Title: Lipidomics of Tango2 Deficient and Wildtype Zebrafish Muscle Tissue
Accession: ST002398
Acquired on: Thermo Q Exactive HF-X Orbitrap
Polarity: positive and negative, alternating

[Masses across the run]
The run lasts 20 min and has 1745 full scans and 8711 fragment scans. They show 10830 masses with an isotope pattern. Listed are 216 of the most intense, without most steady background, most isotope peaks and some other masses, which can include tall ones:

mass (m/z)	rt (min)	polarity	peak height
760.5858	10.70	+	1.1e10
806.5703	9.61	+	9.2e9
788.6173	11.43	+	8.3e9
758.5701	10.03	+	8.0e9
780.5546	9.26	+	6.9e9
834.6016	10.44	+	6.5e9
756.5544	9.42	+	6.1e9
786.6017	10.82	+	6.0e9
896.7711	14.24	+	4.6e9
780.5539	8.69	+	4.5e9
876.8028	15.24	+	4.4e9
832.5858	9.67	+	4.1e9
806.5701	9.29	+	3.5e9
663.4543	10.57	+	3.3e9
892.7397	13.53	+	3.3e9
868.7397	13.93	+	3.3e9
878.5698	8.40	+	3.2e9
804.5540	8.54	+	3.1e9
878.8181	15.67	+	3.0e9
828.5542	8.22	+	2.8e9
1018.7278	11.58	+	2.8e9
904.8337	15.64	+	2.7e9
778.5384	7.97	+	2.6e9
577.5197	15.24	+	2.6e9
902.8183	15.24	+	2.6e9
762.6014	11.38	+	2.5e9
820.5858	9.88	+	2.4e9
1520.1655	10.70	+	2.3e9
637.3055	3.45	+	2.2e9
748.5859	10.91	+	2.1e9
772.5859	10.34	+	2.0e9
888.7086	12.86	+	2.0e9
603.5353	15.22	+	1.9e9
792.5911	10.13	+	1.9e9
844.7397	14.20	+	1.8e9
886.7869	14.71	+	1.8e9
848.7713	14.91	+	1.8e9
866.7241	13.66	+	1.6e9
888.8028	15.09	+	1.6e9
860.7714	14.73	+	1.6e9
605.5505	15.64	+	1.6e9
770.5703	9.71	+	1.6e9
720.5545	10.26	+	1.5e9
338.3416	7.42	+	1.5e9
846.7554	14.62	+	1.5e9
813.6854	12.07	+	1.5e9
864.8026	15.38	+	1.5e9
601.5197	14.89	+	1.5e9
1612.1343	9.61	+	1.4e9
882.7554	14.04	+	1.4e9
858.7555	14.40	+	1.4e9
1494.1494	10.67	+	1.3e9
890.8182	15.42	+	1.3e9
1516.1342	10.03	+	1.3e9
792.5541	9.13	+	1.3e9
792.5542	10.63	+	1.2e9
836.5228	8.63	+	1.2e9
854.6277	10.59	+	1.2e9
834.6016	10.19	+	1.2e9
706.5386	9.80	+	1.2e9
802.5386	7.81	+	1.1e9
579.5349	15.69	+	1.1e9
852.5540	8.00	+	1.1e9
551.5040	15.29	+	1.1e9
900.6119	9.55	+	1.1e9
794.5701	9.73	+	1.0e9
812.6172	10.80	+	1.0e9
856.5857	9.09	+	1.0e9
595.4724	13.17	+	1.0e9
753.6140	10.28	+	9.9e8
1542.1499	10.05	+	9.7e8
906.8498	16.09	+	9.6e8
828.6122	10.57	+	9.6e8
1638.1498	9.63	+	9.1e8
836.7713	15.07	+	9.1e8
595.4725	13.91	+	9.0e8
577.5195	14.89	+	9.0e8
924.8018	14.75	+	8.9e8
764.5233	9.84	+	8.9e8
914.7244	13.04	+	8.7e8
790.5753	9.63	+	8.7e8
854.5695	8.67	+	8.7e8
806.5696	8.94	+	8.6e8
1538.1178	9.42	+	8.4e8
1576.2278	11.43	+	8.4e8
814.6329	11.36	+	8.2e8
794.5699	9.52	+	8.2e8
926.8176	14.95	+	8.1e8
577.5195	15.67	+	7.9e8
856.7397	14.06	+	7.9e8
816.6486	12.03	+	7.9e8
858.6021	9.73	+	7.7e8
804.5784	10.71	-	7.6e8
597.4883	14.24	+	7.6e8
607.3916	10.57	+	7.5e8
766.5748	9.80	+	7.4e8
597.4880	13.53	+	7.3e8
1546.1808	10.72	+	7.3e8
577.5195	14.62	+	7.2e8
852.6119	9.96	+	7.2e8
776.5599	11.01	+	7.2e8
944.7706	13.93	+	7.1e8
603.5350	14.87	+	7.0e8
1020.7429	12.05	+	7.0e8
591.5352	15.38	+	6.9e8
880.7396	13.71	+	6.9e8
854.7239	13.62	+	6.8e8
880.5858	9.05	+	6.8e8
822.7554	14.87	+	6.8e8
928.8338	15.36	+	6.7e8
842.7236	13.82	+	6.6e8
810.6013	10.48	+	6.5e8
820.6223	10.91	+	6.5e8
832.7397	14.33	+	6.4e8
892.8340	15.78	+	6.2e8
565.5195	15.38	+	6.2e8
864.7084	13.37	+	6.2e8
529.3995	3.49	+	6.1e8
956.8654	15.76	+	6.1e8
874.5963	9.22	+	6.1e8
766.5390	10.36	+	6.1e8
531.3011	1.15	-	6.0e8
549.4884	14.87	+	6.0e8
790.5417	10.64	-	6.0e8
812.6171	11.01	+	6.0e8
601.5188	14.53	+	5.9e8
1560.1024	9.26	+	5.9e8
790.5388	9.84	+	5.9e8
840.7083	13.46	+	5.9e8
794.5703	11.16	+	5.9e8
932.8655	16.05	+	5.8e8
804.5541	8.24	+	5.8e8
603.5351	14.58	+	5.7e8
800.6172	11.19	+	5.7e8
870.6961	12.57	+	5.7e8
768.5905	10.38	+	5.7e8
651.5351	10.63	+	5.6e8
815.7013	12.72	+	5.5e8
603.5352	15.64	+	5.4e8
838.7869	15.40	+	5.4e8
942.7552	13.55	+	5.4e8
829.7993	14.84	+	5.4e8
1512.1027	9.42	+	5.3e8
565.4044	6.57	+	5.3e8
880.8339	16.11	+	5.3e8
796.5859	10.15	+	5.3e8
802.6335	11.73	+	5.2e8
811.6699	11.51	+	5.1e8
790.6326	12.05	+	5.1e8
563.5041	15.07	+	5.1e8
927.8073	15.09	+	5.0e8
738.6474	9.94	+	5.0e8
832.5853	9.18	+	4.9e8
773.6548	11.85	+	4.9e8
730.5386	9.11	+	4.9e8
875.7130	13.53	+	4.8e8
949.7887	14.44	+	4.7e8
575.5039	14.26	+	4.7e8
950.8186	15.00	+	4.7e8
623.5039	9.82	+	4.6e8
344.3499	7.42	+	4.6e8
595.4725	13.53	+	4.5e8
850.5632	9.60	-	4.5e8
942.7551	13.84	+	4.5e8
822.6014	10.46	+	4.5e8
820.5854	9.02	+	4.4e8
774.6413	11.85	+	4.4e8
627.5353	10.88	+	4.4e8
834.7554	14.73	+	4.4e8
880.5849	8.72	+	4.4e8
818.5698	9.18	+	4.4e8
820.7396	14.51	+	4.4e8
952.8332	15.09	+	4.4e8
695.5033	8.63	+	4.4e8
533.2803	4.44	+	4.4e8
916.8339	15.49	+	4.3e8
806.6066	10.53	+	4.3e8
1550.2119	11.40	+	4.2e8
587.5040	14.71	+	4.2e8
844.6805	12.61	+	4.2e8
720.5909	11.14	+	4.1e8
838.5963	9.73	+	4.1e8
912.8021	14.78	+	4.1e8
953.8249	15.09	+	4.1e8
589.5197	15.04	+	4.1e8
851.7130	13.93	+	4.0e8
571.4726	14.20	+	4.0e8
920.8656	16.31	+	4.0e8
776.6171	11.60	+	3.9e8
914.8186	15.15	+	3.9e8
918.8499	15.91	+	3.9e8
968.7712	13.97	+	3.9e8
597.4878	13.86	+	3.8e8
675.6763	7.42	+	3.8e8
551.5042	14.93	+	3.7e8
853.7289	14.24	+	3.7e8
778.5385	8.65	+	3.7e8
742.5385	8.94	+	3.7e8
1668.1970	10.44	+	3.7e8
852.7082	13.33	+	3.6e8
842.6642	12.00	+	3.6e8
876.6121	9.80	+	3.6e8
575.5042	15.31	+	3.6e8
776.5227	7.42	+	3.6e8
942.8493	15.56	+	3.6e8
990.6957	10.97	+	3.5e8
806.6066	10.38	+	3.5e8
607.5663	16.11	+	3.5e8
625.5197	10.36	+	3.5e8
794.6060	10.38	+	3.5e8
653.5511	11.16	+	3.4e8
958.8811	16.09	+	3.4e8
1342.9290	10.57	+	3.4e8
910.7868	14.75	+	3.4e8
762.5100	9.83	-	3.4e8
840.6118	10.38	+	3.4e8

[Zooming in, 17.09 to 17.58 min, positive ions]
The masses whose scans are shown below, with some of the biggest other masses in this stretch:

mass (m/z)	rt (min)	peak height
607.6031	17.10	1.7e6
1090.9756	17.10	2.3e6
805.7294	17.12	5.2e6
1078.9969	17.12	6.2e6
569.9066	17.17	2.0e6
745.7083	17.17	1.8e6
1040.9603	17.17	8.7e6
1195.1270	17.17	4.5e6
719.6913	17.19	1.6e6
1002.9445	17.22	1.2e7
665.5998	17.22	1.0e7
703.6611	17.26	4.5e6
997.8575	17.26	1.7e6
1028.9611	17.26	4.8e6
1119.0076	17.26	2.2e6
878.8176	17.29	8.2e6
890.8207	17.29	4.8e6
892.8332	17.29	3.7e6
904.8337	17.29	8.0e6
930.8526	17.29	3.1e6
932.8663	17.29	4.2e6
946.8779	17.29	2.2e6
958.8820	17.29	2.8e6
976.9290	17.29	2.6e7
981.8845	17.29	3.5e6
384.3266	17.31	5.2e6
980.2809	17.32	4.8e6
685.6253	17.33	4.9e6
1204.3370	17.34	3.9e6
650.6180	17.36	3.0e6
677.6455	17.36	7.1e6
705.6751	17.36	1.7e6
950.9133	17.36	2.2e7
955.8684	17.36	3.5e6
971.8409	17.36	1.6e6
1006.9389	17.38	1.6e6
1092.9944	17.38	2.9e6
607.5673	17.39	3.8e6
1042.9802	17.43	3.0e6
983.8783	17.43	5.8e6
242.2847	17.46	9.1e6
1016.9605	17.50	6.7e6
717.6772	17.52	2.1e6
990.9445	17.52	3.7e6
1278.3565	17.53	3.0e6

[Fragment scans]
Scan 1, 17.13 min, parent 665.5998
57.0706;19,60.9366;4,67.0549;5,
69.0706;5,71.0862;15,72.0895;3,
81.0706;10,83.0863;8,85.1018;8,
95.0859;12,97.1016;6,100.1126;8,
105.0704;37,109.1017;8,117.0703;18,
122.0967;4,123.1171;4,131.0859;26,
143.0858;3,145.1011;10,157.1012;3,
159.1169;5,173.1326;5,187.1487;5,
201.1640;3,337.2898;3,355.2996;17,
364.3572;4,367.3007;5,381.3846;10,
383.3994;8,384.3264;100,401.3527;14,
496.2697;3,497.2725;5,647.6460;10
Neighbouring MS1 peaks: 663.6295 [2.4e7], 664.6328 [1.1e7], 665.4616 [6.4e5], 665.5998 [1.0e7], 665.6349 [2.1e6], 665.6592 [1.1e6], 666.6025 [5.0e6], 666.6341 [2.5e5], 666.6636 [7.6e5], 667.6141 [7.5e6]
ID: Ion formula probably C44H77N2O2+. Confidence 0.53.
Possible structures for C44H76N2O2 [M+H]+ (probability): CCCCCCCCC=CCCCCCCCC(=O)NCc1cccc(CNC(=O)CCCCCCCC=CCCCCCCCC)c1, p=0.08; CCCCCCCCC=CCCCCCCCC(=O)NCc1ccc(CNC(=O)CCCCCCCC=CCCCCCCCC)cc1, p=0.05; not listed, p=0.87
Fragment ions: 384.3264 C26H42NO+; 381.3846 C24H49N2O+; 367.3007 C26H39O+; 187.1487 C14H19+; 173.1326 C13H17+; 159.1169 C12H15+; 145.1011 C11H13+; 131.0859 C10H11+; 117.0703 C9H9+; 109.1017 C8H13+; 105.0704 C8H9+; 100.1126 C6H14N+; 97.1016 C7H13+; 95.0859 C7H11+; 85.1018 C6H13+; 83.0863 C6H11+; 81.0706 C6H9+; 71.0862 C5H11+; 69.0706 C5H9+; 67.0549 C5H7+; 57.0706 C4H9+

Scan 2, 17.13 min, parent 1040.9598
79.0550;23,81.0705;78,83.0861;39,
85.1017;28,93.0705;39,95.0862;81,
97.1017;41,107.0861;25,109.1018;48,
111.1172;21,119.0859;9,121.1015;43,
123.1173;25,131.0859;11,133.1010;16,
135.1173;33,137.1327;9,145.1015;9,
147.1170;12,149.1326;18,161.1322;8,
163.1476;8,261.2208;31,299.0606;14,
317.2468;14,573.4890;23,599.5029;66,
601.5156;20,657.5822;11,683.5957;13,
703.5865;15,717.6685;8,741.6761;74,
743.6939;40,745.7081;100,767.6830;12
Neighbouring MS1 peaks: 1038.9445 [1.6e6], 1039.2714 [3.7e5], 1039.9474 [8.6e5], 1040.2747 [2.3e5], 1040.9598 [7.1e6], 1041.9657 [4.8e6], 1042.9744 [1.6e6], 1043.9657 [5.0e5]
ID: Likely formula C67H122O6 ([M+NH4]+, ion C67H126NO6+). Confidence 0.98. Likely class: Glycerolipids.
Fragment ions: 767.6830 C50H89NO4+•; 745.7081 C49H93O4+; 743.6939 C49H91O4+; 741.6761 C49H89O4+; 657.5822 C43H77O4+; 573.4890 C37H65O4+; 161.1322 C12H17+; 149.1326 C11H17+; 147.1170 C11H15+; 145.1015 C11H13+; 137.1327 C10H17+; 135.1173 C10H15+; 133.1010 C10H13+; 131.0859 C10H11+; 123.1173 C9H15+; 121.1015 C9H13+; 119.0859 C9H11+; 111.1172 C8H15+; 109.1018 C8H13+; 107.0861 C8H11+; 97.1017 C7H13+; 95.0862 C7H11+; 93.0705 C7H9+; 85.1017 C6H13+; 83.0861 C6H11+; 81.0705 C6H9+; 79.0550 C6H7+

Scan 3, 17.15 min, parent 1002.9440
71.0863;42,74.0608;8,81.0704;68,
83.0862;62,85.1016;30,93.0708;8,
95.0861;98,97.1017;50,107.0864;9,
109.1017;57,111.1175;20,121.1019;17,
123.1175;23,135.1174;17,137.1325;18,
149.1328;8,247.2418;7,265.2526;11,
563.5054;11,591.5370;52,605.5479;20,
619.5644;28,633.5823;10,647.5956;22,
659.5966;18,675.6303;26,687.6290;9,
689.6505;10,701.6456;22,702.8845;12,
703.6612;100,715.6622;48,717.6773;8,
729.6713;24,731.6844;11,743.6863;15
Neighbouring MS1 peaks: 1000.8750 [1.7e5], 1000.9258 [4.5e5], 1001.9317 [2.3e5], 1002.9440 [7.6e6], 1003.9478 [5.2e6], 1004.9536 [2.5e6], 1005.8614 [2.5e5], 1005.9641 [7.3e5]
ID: triacylglycerol; TG 61:2; C64H120O6; [M+NH4]+.
Fragment ions: 717.6773 C47H89O4+; 715.6622 C47H87O4+; 703.6612 C46H87O4+; 701.6456 C46H85O4+; 675.6303 C44H83O4+; 633.5823 C41H77O4+; 591.5370 C38H71O4+; 563.5054 C36H67O4+; 149.1328 C11H17+; 137.1325 C10H17+; 135.1174 C10H15+; 123.1175 C9H15+; 121.1019 C9H13+; 111.1175 C8H15+; 109.1017 C8H13+; 107.0864 C8H11+; 97.1017 C7H13+; 95.0861 C7H11+; 93.0708 C7H9+; 85.1016 C6H13+; 83.0862 C6H11+; 81.0704 C6H9+; 74.0608 C3H8NO+; 71.0863 C5H11+

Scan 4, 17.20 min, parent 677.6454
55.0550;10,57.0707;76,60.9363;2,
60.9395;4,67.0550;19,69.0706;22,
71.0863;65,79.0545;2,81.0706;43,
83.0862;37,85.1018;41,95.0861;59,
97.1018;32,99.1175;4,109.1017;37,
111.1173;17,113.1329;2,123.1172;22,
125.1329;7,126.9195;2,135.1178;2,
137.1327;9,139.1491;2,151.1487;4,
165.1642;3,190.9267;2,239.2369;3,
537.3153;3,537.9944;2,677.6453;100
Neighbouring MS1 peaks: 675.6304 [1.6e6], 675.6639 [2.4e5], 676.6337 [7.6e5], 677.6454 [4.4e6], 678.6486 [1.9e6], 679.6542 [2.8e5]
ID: Ion formula C44H85O4+; adduct and structure open. Confidence 0.96. Likely class: Glycerolipids.
Fragment ions: 677.6453 C44H85O4+ (precursor); 151.1487 C11H19+; 137.1327 C10H17+; 125.1329 C9H17+; 123.1172 C9H15+; 111.1173 C8H15+; 109.1017 C8H13+; 99.1175 C7H15+; 97.1018 C7H13+; 95.0861 C7H11+; 85.1018 C6H13+; 83.0862 C6H11+; 81.0706 C6H9+; 71.0863 C5H11+; 69.0706 C5H9+; 67.0550 C5H7+; 57.0707 C4H9+; 55.0550 C4H7+

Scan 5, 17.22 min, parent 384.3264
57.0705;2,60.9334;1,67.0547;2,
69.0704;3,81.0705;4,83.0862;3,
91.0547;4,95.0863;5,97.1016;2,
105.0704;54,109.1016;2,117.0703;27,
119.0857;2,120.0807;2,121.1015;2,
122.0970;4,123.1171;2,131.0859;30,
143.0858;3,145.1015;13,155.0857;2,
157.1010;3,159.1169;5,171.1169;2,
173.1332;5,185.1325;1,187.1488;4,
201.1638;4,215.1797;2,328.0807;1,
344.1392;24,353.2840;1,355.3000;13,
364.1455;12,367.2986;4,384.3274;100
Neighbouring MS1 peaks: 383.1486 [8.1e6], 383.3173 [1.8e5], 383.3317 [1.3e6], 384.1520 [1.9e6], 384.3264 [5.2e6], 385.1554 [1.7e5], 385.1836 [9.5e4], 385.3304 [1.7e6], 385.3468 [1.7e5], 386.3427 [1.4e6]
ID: Ion formula probably C26H42NO+. Confidence 0.76.
Fragment ions: 384.3274 C26H42NO+ (precursor); 355.3000 C25H39O+ loss of CH3N; 215.1797 C16H23+ loss of C10H19NO; 201.1638 C15H21+ loss of C11H21NO; 187.1488 C14H19+ loss of C12H23NO; 173.1332 C13H17+; 171.1169 C13H15+; 159.1169 C12H15+; 157.1010 C12H13+; 145.1015 C11H13+; 143.0858 C11H11+; 131.0859 C10H11+; 122.0970 C8H12N+; 117.0703 C9H9+; 105.0704 C8H9+; 97.1016 C7H13+; 95.0863 C7H11+; 91.0547 C7H7+; 83.0862 C6H11+; 81.0705 C6H9+; 69.0704 C5H9+

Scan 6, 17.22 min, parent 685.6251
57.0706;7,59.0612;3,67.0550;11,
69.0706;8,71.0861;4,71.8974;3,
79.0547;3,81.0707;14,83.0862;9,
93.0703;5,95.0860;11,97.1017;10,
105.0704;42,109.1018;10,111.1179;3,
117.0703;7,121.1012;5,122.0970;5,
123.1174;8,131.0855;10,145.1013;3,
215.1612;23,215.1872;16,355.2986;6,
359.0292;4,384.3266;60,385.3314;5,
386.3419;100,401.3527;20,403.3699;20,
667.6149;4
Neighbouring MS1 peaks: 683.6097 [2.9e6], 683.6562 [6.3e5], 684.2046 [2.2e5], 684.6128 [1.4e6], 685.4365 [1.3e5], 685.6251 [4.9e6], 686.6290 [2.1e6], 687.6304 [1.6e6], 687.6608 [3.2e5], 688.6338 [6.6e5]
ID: Ion formula probably C44H81N2O3+. Confidence 0.67.
Fragment ions: 667.6149 C44H79N2O2+ loss of H2O; 403.3699 C26H47N2O+; 384.3266 C26H42NO+; 131.0855 C10H11+; 123.1174 C9H15+; 122.0970 C8H12N+; 121.1012 C9H13+; 117.0703 C9H9+; 109.1018 C8H13+; 105.0704 C8H9+; 97.1017 C7H13+; 95.0860 C7H11+; 93.0703 C7H9+; 83.0862 C6H11+; 81.0707 C6H9+; 71.0861 C5H11+; 69.0706 C5H9+; 67.0550 C5H7+; 57.0706 C4H9+

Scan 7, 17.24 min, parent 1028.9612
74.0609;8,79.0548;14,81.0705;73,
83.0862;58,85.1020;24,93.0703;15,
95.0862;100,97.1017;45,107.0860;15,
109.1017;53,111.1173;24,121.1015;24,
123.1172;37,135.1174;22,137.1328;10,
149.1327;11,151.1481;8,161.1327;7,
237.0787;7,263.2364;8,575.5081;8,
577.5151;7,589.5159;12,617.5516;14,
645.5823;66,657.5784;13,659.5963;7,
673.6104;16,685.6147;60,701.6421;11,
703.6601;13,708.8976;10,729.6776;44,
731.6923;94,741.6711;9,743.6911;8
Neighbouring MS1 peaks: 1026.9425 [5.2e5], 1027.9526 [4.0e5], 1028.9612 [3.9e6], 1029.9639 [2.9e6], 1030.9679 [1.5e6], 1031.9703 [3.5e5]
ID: Ion formula C66H126NO6+; adduct and structure open. Confidence 0.95. Likely class: Glycerolipids.
Fragment ions: 731.6923 C48H91O4+; 729.6776 C48H89O4+; 685.6147 C45H81O4+; 645.5823 C42H77O4+; 617.5516 C40H73O4+; 161.1327 C12H17+; 151.1481 C11H19+; 149.1327 C11H17+; 137.1328 C10H17+; 135.1174 C10H15+; 123.1172 C9H15+; 121.1015 C9H13+; 111.1173 C8H15+; 109.1017 C8H13+; 107.0860 C8H11+; 97.1017 C7H13+; 95.0862 C7H11+; 93.0703 C7H9+; 85.1020 C6H13+; 83.0862 C6H11+; 81.0705 C6H9+; 79.0548 C6H7+

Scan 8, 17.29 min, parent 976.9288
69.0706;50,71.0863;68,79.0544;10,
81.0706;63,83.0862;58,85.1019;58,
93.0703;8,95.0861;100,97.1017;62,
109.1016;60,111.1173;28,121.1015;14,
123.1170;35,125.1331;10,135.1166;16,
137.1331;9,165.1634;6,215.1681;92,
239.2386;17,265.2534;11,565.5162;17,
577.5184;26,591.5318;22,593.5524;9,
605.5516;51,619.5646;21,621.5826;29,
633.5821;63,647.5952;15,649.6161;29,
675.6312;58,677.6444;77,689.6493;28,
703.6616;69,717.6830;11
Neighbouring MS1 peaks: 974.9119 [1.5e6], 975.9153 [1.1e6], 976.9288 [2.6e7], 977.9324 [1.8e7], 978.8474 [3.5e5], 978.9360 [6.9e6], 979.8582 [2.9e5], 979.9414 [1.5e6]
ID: Ion formula C62H122NO6+; adduct and structure open. Confidence 0.99. Likely class: Glycerolipids.
Fragment ions: 703.6616 C46H87O4+; 689.6493 C45H85O4+; 675.6312 C44H83O4+; 649.6161 C42H81O4+; 633.5821 C41H77O4+; 621.5826 C40H77O4+; 605.5516 C39H73O4+; 593.5524 C38H73O4+; 265.2534 C18H33O+; 239.2386 C16H31O+; 215.1681 C15H21N+•; 137.1331 C10H17+; 135.1166 C10H15+; 125.1331 C9H17+; 123.1170 C9H15+; 121.1015 C9H13+; 111.1173 C8H15+; 109.1016 C8H13+; 97.1017 C7H13+; 95.0861 C7H11+; 93.0703 C7H9+; 85.1019 C6H13+; 83.0862 C6H11+; 81.0706 C6H9+; 79.0544 C6H7+; 71.0863 C5H11+; 69.0706 C5H9+

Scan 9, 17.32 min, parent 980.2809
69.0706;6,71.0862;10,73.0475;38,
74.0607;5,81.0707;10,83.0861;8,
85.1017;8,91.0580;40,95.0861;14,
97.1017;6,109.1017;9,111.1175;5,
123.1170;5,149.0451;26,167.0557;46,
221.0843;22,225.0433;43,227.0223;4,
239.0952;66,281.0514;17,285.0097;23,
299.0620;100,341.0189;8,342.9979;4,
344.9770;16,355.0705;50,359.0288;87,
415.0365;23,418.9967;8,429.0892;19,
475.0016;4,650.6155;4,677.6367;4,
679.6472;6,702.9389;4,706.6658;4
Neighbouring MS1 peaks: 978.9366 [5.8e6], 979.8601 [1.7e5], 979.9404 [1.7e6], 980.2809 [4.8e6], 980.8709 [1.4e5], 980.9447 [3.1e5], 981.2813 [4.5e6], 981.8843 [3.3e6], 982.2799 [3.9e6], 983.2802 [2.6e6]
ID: Low-mass fragments fit 149.0451 C5H9O5+, 123.1170 C9H15+, 109.1017 C8H13+, 97.1017 C7H13+, 95.0861 C7H11+, 85.1017 C6H13+, 83.0861 C6H11+, 81.0707 C6H9+, 71.0862 C5H11+, 69.0706 C5H9+.

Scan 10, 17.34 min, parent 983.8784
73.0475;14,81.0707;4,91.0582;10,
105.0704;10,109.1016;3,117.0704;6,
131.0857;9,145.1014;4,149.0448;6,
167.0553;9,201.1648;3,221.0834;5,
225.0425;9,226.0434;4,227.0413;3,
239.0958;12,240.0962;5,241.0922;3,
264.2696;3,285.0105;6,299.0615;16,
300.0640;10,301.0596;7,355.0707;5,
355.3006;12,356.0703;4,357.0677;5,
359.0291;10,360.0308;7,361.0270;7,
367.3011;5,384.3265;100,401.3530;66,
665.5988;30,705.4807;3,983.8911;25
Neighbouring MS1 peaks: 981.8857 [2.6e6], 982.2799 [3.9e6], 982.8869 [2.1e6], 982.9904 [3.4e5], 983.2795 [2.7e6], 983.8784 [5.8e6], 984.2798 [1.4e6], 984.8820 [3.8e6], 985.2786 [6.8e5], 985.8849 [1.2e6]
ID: Low-mass fragments fit 131.0857 C10H11+, 117.0704 C9H9+, 105.0704 C8H9+.

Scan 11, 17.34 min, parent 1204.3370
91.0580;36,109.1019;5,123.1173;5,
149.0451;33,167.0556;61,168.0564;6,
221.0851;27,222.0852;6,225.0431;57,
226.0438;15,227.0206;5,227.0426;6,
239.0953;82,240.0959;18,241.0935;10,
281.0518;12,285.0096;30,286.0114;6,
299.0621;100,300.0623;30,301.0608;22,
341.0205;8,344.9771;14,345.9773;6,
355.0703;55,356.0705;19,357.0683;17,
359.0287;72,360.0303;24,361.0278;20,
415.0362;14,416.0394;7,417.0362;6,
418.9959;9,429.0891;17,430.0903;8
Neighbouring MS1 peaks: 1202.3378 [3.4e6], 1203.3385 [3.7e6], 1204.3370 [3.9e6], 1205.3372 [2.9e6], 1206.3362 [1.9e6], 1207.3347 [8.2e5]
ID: Low-mass fragments fit 149.0451 C5H9O5+, 123.1173 C9H15+, 109.1019 C8H13+.

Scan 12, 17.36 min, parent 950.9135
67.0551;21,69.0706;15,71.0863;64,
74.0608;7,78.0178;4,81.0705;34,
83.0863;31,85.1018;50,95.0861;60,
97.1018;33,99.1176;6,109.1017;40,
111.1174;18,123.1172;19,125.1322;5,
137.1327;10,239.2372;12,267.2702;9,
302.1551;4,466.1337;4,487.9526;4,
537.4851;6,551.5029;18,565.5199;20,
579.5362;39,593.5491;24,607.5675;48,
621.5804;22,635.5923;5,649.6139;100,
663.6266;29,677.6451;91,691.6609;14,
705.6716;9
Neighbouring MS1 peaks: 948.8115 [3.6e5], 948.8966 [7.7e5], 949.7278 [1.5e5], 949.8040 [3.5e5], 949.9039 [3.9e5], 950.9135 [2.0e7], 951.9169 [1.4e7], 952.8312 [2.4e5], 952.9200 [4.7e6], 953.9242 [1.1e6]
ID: Lipid: TG 57:0 (C60H116O6, [M+NH4]+). Sum composition; the individual chains are not resolved.
Fragment ions: 691.6609 C45H87O4+; 677.6451 C44H85O4+; 649.6139 C42H81O4+; 607.5675 C39H75O4+; 579.5362 C37H71O4+; 565.5199 C36H69O4+; 267.2702 C18H35O+; 239.2372 C16H31O+; 137.1327 C10H17+; 125.1322 C9H17+; 123.1172 C9H15+; 111.1174 C8H15+; 109.1017 C8H13+; 99.1176 C7H15+; 97.1018 C7H13+; 95.0861 C7H11+; 85.1018 C6H13+; 83.0863 C6H11+; 81.0705 C6H9+; 74.0608 C3H8NO+; 71.0863 C5H11+; 69.0706 C5H9+; 67.0551 C5H7+

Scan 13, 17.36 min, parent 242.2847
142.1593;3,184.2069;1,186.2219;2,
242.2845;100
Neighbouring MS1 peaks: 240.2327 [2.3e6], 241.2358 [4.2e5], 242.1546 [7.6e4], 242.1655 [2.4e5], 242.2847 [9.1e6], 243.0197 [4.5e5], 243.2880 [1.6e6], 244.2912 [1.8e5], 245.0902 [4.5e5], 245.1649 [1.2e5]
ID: [M]+ of C16H36N; probably Tetrabutylammonium, CCCC[N+](CCCC)(CCCC)CCCC or a near isomer. Confidence 0.88. Likely class: Organonitrogen compounds.
Possible structures for C16H36N [M]+ (probability): Tetrabutylammonium, CCCC[N+](CCCC)(CCCC)CCCC, p=0.48; not listed, p=0.52
Fragment ions: 242.2845 C16H36N+ (precursor); 186.2219 C12H28N+ loss of C4H8; 184.2069 C12H26N+ loss of C4H10; 142.1593 C9H20N+ loss of C7H16

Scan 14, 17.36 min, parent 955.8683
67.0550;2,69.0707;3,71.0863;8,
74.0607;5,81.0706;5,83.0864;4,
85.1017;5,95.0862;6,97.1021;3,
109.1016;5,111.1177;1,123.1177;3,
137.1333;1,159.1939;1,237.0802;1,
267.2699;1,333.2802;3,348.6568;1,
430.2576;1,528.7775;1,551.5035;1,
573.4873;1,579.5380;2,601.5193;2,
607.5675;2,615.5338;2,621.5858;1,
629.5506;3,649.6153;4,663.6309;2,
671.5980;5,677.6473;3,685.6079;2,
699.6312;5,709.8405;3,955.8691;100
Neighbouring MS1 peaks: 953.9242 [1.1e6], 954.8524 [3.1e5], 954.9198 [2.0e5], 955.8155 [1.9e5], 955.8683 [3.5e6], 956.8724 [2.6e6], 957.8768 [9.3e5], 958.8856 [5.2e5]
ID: Elutes with scan 12, and together they fit one molecule, C60H116O6, as [M+NH4]+ there and [M+Na]+ here. So this ion is probably C60H116NaO6+.
Fragment ions: 955.8691 C60H116NaO6+ (precursor); 699.6312 C44H84NaO4+; 677.6473 C44H85O4+; 671.5980 C42H80NaO4+; 629.5506 C39H74NaO4+; 621.5858 C40H77O4+; 615.5338 C38H72NaO4+; 601.5193 C37H70NaO4+; 579.5380 C37H71O4+; 573.4873 C35H66NaO4+; 551.5035 C33H68NaO4+; 333.2802 C22H37O2+; 267.2699 C18H35O+; 137.1333 C10H17+; 123.1177 C9H15+; 111.1177 C8H15+; 109.1016 C8H13+; 97.1021 C7H13+; 95.0862 C7H11+; 85.1017 C6H13+; 83.0864 C6H11+; 81.0706 C6H9+; 71.0863 C5H11+; 69.0707 C5H9+; 67.0550 C5H7+

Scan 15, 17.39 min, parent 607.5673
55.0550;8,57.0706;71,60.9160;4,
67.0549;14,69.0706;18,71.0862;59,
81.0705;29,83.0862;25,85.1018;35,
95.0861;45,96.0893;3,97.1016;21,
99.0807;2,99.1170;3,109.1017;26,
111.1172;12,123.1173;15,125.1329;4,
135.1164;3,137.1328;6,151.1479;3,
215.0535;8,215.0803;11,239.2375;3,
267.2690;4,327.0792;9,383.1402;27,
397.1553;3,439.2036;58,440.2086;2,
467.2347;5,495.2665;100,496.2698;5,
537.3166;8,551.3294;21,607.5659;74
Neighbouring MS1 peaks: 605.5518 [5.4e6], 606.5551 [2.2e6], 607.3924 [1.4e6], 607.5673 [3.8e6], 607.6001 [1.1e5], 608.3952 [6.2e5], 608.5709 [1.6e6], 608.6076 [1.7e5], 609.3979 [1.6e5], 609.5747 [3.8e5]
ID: Ion formula probably C39H75O4+. This spectrum alone may not be enough to confirm it. Confidence 0.71.
Fragment ions: 607.5659 C39H75O4+ (precursor); 137.1328 C10H17+; 123.1173 C9H15+; 111.1172 C8H15+; 109.1017 C8H13+; 97.1016 C7H13+; 95.0861 C7H11+; 85.1018 C6H13+; 83.0862 C6H11+; 81.0705 C6H9+; 71.0862 C5H11+; 69.0706 C5H9+; 67.0549 C5H7+; 57.0706 C4H9+; 55.0550 C4H7+

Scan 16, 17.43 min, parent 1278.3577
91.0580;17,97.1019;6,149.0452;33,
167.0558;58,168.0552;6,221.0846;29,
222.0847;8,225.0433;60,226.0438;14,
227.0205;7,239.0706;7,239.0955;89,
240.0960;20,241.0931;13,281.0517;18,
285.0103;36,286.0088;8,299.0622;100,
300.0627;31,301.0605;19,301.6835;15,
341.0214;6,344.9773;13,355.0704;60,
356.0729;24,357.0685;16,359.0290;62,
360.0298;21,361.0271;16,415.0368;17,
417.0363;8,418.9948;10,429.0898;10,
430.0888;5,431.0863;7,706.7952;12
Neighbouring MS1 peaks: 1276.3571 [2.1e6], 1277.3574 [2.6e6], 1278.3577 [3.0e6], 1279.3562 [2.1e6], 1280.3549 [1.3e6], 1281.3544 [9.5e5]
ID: Low-mass fragments fit 149.0452 C5H9O5+, 97.1019 C7H13+.

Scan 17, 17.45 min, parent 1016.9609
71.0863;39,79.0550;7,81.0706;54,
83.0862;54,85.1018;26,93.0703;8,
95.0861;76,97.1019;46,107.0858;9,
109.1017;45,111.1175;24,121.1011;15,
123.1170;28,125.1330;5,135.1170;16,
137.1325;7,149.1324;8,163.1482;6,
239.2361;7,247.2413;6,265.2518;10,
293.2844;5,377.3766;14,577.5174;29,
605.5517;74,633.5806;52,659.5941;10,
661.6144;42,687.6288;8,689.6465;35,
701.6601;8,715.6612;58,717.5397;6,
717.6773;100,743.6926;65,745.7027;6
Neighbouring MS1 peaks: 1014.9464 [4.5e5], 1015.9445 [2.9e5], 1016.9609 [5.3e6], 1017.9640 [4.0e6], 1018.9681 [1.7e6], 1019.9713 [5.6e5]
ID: triacylglycerol; TG 62:2; C65H122O6; [M+NH4]+. Sum composition; the individual chains are not resolved.
Fragment ions: 743.6926 C49H91O4+; 717.6773 C47H89O4+; 715.6612 C47H87O4+; 689.6465 C45H85O4+; 661.6144 C43H81O4+; 605.5517 C39H73O4+; 293.2844 C20H37O+; 163.1482 C12H19+; 149.1324 C11H17+; 137.1325 C10H17+; 135.1170 C10H15+; 125.1330 C9H17+; 123.1170 C9H15+; 121.1011 C9H13+; 111.1175 C8H15+; 109.1017 C8H13+; 107.0858 C8H11+; 97.1019 C7H13+; 95.0861 C7H11+; 93.0703 C7H9+; 85.1018 C6H13+; 83.0862 C6H11+; 81.0706 C6H9+; 79.0550 C6H7+; 71.0863 C5H11+

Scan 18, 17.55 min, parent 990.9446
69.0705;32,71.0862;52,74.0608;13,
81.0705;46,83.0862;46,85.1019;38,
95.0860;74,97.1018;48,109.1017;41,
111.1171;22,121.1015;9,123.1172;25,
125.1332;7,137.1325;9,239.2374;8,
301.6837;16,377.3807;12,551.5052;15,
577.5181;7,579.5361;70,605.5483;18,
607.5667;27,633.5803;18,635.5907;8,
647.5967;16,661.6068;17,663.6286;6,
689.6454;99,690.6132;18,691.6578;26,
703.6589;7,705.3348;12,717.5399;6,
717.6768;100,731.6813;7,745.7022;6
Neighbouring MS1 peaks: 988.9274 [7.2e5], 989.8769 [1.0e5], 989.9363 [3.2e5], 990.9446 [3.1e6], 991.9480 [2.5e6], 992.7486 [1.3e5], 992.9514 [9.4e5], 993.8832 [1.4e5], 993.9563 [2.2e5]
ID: Ion formula C63H124NO6+; adduct and structure open. Confidence 0.99. Likely class: Glycerolipids.
Fragment ions: 717.6768 C47H89O4+; 689.6454 C45H85O4+; 607.5667 C39H75O4+; 579.5361 C37H71O4+; 551.5052 C35H67O4+; 239.2374 C16H31O+; 137.1325 C10H17+; 125.1332 C9H17+; 123.1172 C9H15+; 121.1015 C9H13+; 111.1171 C8H15+; 109.1017 C8H13+; 97.1018 C7H13+; 95.0860 C7H11+; 85.1019 C6H13+; 83.0862 C6H11+; 81.0705 C6H9+; 71.0862 C5H11+; 69.0705 C5H9+

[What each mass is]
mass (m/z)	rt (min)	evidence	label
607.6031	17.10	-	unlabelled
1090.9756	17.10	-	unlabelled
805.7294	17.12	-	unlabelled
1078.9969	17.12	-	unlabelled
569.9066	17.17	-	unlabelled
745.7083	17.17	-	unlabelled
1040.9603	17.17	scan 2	probably C67H122O6 [M+NH4]+
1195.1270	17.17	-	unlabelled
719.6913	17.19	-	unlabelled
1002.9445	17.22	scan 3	TG 61:2, C64H120O6 [M+NH4]+
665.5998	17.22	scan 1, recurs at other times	tentatively C44H77N2O2+ (perhaps background, or a peak's tail)
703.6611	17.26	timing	probably an in-source fragment of the molecule that gives 1002.9445 (TG 61:2)
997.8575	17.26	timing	probably [M+K]+ of the molecule that gives 976.9290 (C62H118O6)
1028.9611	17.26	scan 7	C66H126NO6+
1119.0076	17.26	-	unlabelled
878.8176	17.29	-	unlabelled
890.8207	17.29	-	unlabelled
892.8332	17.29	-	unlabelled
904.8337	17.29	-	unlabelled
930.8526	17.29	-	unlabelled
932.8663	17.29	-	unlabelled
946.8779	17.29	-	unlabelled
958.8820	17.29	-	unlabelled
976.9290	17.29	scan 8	C62H122NO6+, which with 981.8845 and 997.8575 fits [M+NH4]+ of C62H118O6
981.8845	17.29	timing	probably [M+Na]+ of the molecule that gives 976.9290 (C62H118O6)
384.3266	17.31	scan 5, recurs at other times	tentatively C26H42NO+ (perhaps background, or a peak's tail)
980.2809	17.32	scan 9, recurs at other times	unlabelled (perhaps background, or a peak's tail)
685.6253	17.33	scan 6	tentatively C44H81N2O3+
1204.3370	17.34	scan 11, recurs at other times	unlabelled (perhaps background, or a peak's tail)
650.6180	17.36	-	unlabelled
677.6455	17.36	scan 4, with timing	C44H85O4+, probably an in-source fragment of the molecule that gives 950.9133 (TG 57:0)
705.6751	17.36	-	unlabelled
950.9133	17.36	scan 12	TG 57:0, C60H116O6 [M+NH4]+
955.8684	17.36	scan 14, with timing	probably [M+Na]+ of the molecule that gives 950.9133 (TG 57:0)
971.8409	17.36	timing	probably [M+K]+ of the molecule that gives 950.9133 (TG 57:0)
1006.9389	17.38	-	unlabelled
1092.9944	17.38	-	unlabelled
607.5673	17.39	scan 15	tentatively C39H75O4+
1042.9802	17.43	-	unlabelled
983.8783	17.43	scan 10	unlabelled
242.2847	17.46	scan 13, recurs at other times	likely Tetrabutylammonium or an isomer, C16H36N [M]+, usually a lab contaminant (perhaps background, or a peak's tail)
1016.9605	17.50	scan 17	TG 62:2, C65H122O6 [M+NH4]+
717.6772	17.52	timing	probably an in-source fragment of the molecule that gives 1016.9605 (TG 62:2)
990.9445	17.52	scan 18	C63H124NO6+
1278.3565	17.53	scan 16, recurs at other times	unlabelled (perhaps background, or a peak's tail)

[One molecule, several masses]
- At 17.22 min, 2 masses probably come from one molecule, TG 61:2 (C64H120O6): 1002.9445 [M+NH4]+ and 703.6611 fragment.
- At 17.29 min, 3 masses probably come from one molecule, C62H118O6: 976.9290 [M+NH4]+, 981.8845 [M+Na]+ and 997.8575 [M+K]+.
- At 17.36 min, 4 masses probably come from one molecule, TG 57:0 (C60H116O6): 950.9133 [M+NH4]+, 955.8684 [M+Na]+, 971.8409 [M+K]+ and 677.6455 fragment.
- At 17.50 min, 2 masses probably come from one molecule, TG 62:2 (C65H122O6): 1016.9605 [M+NH4]+ and 717.6772 fragment.